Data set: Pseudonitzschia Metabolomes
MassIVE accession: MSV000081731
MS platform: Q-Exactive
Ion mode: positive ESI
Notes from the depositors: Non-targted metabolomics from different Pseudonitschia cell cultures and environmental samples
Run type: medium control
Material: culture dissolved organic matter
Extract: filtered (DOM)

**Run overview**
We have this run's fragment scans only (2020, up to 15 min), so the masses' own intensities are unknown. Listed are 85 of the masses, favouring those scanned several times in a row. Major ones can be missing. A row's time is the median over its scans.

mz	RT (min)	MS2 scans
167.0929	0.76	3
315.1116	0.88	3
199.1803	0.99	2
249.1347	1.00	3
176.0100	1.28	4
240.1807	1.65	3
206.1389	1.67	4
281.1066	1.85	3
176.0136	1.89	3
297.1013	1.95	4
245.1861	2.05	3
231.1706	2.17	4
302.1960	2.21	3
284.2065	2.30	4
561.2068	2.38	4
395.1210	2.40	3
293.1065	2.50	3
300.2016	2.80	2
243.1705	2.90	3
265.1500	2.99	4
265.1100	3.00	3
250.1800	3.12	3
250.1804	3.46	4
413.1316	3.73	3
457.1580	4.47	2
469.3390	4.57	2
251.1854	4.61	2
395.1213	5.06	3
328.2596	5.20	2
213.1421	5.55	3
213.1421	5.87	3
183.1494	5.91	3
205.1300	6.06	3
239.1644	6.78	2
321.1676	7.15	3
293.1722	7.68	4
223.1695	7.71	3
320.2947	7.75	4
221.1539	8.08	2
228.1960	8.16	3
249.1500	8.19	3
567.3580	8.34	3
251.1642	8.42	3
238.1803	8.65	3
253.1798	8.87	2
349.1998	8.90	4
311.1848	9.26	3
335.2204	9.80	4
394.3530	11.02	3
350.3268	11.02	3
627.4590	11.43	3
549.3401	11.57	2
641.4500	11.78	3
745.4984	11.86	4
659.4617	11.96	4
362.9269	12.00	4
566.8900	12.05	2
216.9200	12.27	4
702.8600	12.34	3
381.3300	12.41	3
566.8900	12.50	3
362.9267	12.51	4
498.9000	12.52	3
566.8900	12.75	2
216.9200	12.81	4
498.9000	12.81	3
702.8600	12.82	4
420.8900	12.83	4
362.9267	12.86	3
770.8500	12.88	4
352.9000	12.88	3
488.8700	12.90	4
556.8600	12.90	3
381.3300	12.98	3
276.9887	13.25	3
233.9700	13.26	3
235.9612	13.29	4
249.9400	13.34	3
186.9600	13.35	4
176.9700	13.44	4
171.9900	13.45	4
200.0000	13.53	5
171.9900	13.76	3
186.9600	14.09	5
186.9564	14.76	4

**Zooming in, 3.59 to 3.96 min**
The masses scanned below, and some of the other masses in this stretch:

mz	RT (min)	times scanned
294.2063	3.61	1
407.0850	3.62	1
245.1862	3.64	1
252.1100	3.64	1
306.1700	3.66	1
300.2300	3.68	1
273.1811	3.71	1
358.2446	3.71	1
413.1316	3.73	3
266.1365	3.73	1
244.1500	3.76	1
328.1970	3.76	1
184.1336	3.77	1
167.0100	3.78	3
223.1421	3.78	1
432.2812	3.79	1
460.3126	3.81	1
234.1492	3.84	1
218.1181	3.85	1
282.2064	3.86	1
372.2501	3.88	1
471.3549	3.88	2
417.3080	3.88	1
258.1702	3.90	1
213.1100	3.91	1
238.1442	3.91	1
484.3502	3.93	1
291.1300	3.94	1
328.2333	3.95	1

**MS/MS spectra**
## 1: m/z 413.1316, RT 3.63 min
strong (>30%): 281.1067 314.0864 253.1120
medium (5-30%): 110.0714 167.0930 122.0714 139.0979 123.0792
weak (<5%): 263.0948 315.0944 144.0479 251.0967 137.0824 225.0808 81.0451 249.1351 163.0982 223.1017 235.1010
Small ions: 167.0930 C7H11N4O+, 139.0979 C6H11N4+, 122.0714 C6H8N3+, 110.0714 C5H8N3+. Candidate ion formulas, none certain: C17H25N4O4S2+, score 0.44.

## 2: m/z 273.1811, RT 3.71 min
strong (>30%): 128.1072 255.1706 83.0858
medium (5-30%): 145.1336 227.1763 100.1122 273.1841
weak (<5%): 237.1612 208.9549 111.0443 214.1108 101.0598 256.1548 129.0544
C13H25N2O4+; most likely C13H24N2O4 as [M+H]+. No structure assigned. (p = 0.91).
Peak formulas, by exact mass:
- m/z 83.0858 C6H11+
- m/z 100.1122 C6H14N+
- m/z 128.1072 C7H14NO+
- m/z 145.1336 C7H17N2O+
- m/z 227.1763 C12H23N2O2+
- m/z 255.1706 C13H23N2O3+
- m/z 273.1841 precursor

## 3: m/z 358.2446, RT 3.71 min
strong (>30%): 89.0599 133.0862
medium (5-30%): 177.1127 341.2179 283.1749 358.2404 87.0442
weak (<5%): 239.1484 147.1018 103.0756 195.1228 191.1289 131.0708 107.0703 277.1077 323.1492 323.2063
C15H36NO8+; most likely C15H32O8 as [M+NH4]+. No structure assigned. (p = 1.00).
Peak formulas, by exact mass:
- m/z 87.0442 C4H7O2+
- m/z 89.0599 C4H9O2+
- m/z 133.0862 C6H13O3+
- m/z 147.1018 C7H15O3+
- m/z 177.1127 C8H17O4+
- m/z 239.1484 C10H23O6+
- m/z 283.1749 C12H27O7+
- m/z 341.2179 C15H33O8+
- m/z 358.2404 precursor

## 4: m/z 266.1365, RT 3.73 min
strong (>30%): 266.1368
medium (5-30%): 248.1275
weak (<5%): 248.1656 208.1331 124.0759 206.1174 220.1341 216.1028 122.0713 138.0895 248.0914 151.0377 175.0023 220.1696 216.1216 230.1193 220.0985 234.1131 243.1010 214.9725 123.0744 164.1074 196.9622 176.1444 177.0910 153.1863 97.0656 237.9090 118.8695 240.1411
Small ions: 124.0759 C7H10NO+, 122.0713 C6H8N3+.

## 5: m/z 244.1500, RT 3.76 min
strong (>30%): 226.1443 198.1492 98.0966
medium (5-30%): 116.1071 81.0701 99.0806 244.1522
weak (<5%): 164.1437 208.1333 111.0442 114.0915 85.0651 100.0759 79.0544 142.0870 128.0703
Small ions: 98.0966 C6H12N+, 81.0701 C6H9+.

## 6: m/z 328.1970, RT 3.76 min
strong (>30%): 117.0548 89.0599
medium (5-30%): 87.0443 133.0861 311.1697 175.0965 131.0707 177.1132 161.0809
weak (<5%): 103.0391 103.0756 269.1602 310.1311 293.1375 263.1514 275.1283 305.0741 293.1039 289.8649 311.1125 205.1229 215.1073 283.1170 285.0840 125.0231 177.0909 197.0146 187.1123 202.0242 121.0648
[M+NH4]+ of C13H26O8, probably COC(=O)COCCOCCOCCOCCOCCO. (p = 0.71).
Peak formulas, by exact mass:
- m/z 87.0443 C4H7O2+
- m/z 89.0599 C4H9O2+
- m/z 103.0391 C4H7O3+
- m/z 117.0548 C5H9O3+
- m/z 131.0707 C6H11O3+
- m/z 133.0861 C6H13O3+
- m/z 161.0809 C7H13O4+
- m/z 175.0965 C8H15O4+
- m/z 177.1132 C8H17O4+
- m/z 311.1697 C13H27O8+
Structure candidates for C13H26O8 [M+NH4]+, most likely first:
- 71% COC(=O)COCCOCCOCCOCCOCCO
- 29% other

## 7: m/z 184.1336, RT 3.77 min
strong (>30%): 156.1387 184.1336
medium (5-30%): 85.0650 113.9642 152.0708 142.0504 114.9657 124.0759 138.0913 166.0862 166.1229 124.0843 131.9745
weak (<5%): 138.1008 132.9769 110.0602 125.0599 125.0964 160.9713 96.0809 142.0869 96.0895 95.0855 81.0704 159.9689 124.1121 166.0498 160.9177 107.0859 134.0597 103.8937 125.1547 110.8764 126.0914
Composition C10H18NO2+; not identified further. (p = 1.00).
Peak formulas, by exact mass:
- m/z 85.0650 C5H9O+
- m/z 124.0759 C7H10NO+
- m/z 138.0913 C8H12NO+
- m/z 156.1387 C9H18NO+
- m/z 166.1229 C10H16NO+
- m/z 184.1336 precursor

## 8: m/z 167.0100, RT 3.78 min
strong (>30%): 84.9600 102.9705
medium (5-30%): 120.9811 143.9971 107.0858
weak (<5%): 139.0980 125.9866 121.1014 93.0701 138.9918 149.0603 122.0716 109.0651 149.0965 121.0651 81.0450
Likely calcium adduct ion: CaC3H8N2O2Na+. (p = 0.86)

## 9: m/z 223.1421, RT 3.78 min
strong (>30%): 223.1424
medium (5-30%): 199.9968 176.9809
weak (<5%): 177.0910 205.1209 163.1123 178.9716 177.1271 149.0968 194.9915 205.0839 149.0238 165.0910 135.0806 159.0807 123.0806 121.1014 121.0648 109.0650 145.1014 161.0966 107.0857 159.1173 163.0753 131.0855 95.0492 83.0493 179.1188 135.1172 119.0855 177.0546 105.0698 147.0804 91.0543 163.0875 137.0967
Ion formula probably C10H20N2NaO2+. This ion alone may not settle the call.

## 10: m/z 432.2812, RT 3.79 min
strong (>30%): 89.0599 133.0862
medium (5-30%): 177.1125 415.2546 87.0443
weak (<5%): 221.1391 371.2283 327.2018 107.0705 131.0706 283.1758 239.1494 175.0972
[M+NH4]+ of C18H38O10, probably Nonaethylene glycol, OCCOCCOCCOCCOCCOCCOCCOCCOCCO. (p = 0.88).
Peak formulas, by exact mass:
- m/z 87.0443 C4H7O2+
- m/z 89.0599 C4H9O2+
- m/z 133.0862 C6H13O3+
- m/z 177.1125 C8H17O4+
- m/z 415.2546 C18H39O10+
Structure candidates for C18H38O10 [M+NH4]+, most likely first:
- 88% Nonaethylene glycol, OCCOCCOCCOCCOCCOCCOCCOCCOCCO
- 12% other

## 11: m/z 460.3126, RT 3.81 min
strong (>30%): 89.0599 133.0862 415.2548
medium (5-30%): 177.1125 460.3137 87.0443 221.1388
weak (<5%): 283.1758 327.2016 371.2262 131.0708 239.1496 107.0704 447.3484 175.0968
Tentatively PEG-10EO, CCOCCOCCOCCOCCOCCOCCOCCOCCOCCO (C20H42O10, [M+NH4]+). (p = 0.55).
Peak formulas, by exact mass:
- m/z 87.0443 C4H7O2+
- m/z 89.0599 C4H9O2+
- m/z 133.0862 C6H13O3+
- m/z 177.1125 C8H17O4+
- m/z 221.1388 C10H21O5+
- m/z 283.1758 C12H27O7+
- m/z 415.2548 C18H39O10+
- m/z 460.3137 precursor
Structure candidates for C20H42O10 [M+NH4]+, most likely first:
- 55% PEG-10EO, CCOCCOCCOCCOCCOCCOCCOCCOCCOCCO
- 45% other

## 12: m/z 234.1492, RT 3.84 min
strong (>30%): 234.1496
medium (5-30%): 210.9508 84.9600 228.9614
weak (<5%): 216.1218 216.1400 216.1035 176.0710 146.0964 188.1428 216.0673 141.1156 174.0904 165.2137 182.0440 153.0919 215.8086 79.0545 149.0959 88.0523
Reads as inorganic or metal-containing ion. (p = 0.80)

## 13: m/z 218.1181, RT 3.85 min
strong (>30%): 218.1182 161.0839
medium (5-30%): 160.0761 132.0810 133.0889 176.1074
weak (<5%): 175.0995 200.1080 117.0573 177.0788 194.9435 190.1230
Composition C13H16NO2+; not identified further. (p = 0.99).
Peak formulas, by exact mass:
- m/z 132.0810 C9H10N+
- m/z 133.0889 C9H11N+•
- m/z 160.0761 C10H10NO+
- m/z 161.0839 C10H11NO+•
- m/z 176.1074 C11H14NO+
- m/z 218.1182 precursor

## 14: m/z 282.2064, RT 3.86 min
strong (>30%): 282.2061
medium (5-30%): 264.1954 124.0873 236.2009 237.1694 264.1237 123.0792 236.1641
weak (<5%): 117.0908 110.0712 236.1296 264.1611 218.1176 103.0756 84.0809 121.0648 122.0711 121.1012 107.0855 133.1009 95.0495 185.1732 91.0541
C16H28NO3+; most likely C16H27NO3 as [M+H]+. No structure assigned.

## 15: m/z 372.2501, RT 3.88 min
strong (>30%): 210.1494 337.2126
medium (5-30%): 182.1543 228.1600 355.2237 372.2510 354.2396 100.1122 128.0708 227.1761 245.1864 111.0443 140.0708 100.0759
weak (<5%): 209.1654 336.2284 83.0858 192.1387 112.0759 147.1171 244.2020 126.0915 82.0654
Composition C18H34N3O5+; not identified further. (p = 0.99). Class: Fatty Acyls.
Peak formulas, by exact mass:
- m/z 100.0759 C5H10NO+
- m/z 100.1122 C6H14N+
- m/z 111.0443 C6H7O2+
- m/z 128.0708 C6H10NO2+
- m/z 140.0708 C7H10NO2+
- m/z 182.1543 C11H20NO+
- m/z 209.1654 C12H21N2O+
- m/z 210.1494 C12H20NO2+
- m/z 227.1761 C12H23N2O2+
- m/z 228.1600 C12H22NO3+
- m/z 245.1864 C12H25N2O3+
- m/z 337.2126 C18H29N2O4+
- m/z 354.2396 C18H32N3O4+
- m/z 355.2237 C18H31N2O5+
- m/z 372.2510 precursor

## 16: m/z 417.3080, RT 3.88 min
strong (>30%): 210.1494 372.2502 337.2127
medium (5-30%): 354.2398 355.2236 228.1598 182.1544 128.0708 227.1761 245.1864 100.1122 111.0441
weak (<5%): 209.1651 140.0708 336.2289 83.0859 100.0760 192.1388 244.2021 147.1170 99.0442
Neutral losses: C2H7N to 372.2502. Small ions: 128.0708 C6H10NO2+, 111.0441 C6H7O2+, 100.1122 C6H14N+. Candidate ion formulas, none certain: C20H41N4O5+, score 0.14.

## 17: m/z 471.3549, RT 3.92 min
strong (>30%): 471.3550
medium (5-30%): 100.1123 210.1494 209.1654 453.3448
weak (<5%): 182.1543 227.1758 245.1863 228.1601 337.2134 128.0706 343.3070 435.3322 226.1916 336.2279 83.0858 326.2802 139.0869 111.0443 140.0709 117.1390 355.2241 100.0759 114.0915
[M+H]+ of C24H46N4O5; a weak lead is NCCCCCCNC(=O)CCCCC(=O)NCCCCCCNC(=O)CCCCC(=O)O or something close to it. (p = 0.52).
Peak formulas, by exact mass:
- m/z 83.0858 C6H11+
- m/z 100.1123 C6H14N+
- m/z 111.0443 C6H7O2+
- m/z 128.0706 C6H10NO2+
- m/z 139.0869 C7H11N2O+
- m/z 140.0709 C7H10NO2+
- m/z 182.1543 C11H20NO+
- m/z 209.1654 C12H21N2O+
- m/z 210.1494 C12H20NO2+
- m/z 226.1916 C12H24N3O+
- m/z 227.1758 C12H23N2O2+
- m/z 228.1601 C12H22NO3+
- m/z 245.1863 C12H25N2O3+
- m/z 326.2802 C18H36N3O2+
- m/z 343.3070 C18H39N4O2+
- m/z 435.3322 C24H43N4O3+
- m/z 453.3448 C24H45N4O4+
- m/z 471.3550 precursor
Structure candidates for C24H46N4O5 [M+H]+, most likely first:
- 40% NCCCCCCNC(=O)CCCCC(=O)NCCCCCCNC(=O)CCCCC(=O)O
- 60% other

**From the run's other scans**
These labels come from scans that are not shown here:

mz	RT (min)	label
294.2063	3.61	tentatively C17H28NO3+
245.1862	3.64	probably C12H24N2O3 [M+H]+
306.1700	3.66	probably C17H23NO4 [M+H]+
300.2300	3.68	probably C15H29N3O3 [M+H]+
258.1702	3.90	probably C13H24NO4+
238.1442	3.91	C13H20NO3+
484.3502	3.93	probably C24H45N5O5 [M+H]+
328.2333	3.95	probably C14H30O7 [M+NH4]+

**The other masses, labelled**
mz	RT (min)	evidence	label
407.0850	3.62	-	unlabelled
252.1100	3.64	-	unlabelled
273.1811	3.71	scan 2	probably C13H24N2O4 [M+H]+
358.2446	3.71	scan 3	probably C15H32O8 [M+NH4]+
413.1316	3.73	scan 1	unlabelled
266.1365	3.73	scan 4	unlabelled
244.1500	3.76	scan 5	unlabelled
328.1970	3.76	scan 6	likely COC(=O)COCCOCCOCCOCCOCCO, C13H26O8 [M+NH4]+, usually a lab contaminant
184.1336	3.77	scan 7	C10H18NO2+
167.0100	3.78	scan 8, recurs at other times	probably a calcium adduct ion (perhaps background, or a peak's tail)
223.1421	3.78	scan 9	tentatively C10H20N2NaO2+
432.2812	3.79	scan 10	likely Nonaethylene glycol, C18H38O10 [M+NH4]+, usually a lab contaminant
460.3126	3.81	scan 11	tentatively PEG-10EO, C20H42O10 [M+NH4]+, usually a lab contaminant
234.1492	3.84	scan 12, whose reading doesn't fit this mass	unlabelled
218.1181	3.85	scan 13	C13H16NO2+
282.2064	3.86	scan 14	probably C16H27NO3 [M+H]+
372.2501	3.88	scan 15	C18H34N3O5+
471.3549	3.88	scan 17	tentatively NCCCCCCNC(=O)CCCCC(=O)NCCCCCCNC(=O)CCCCC(=O)O or an isomer, C24H46N4O5 [M+H]+, usually a lab contaminant
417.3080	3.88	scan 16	unlabelled
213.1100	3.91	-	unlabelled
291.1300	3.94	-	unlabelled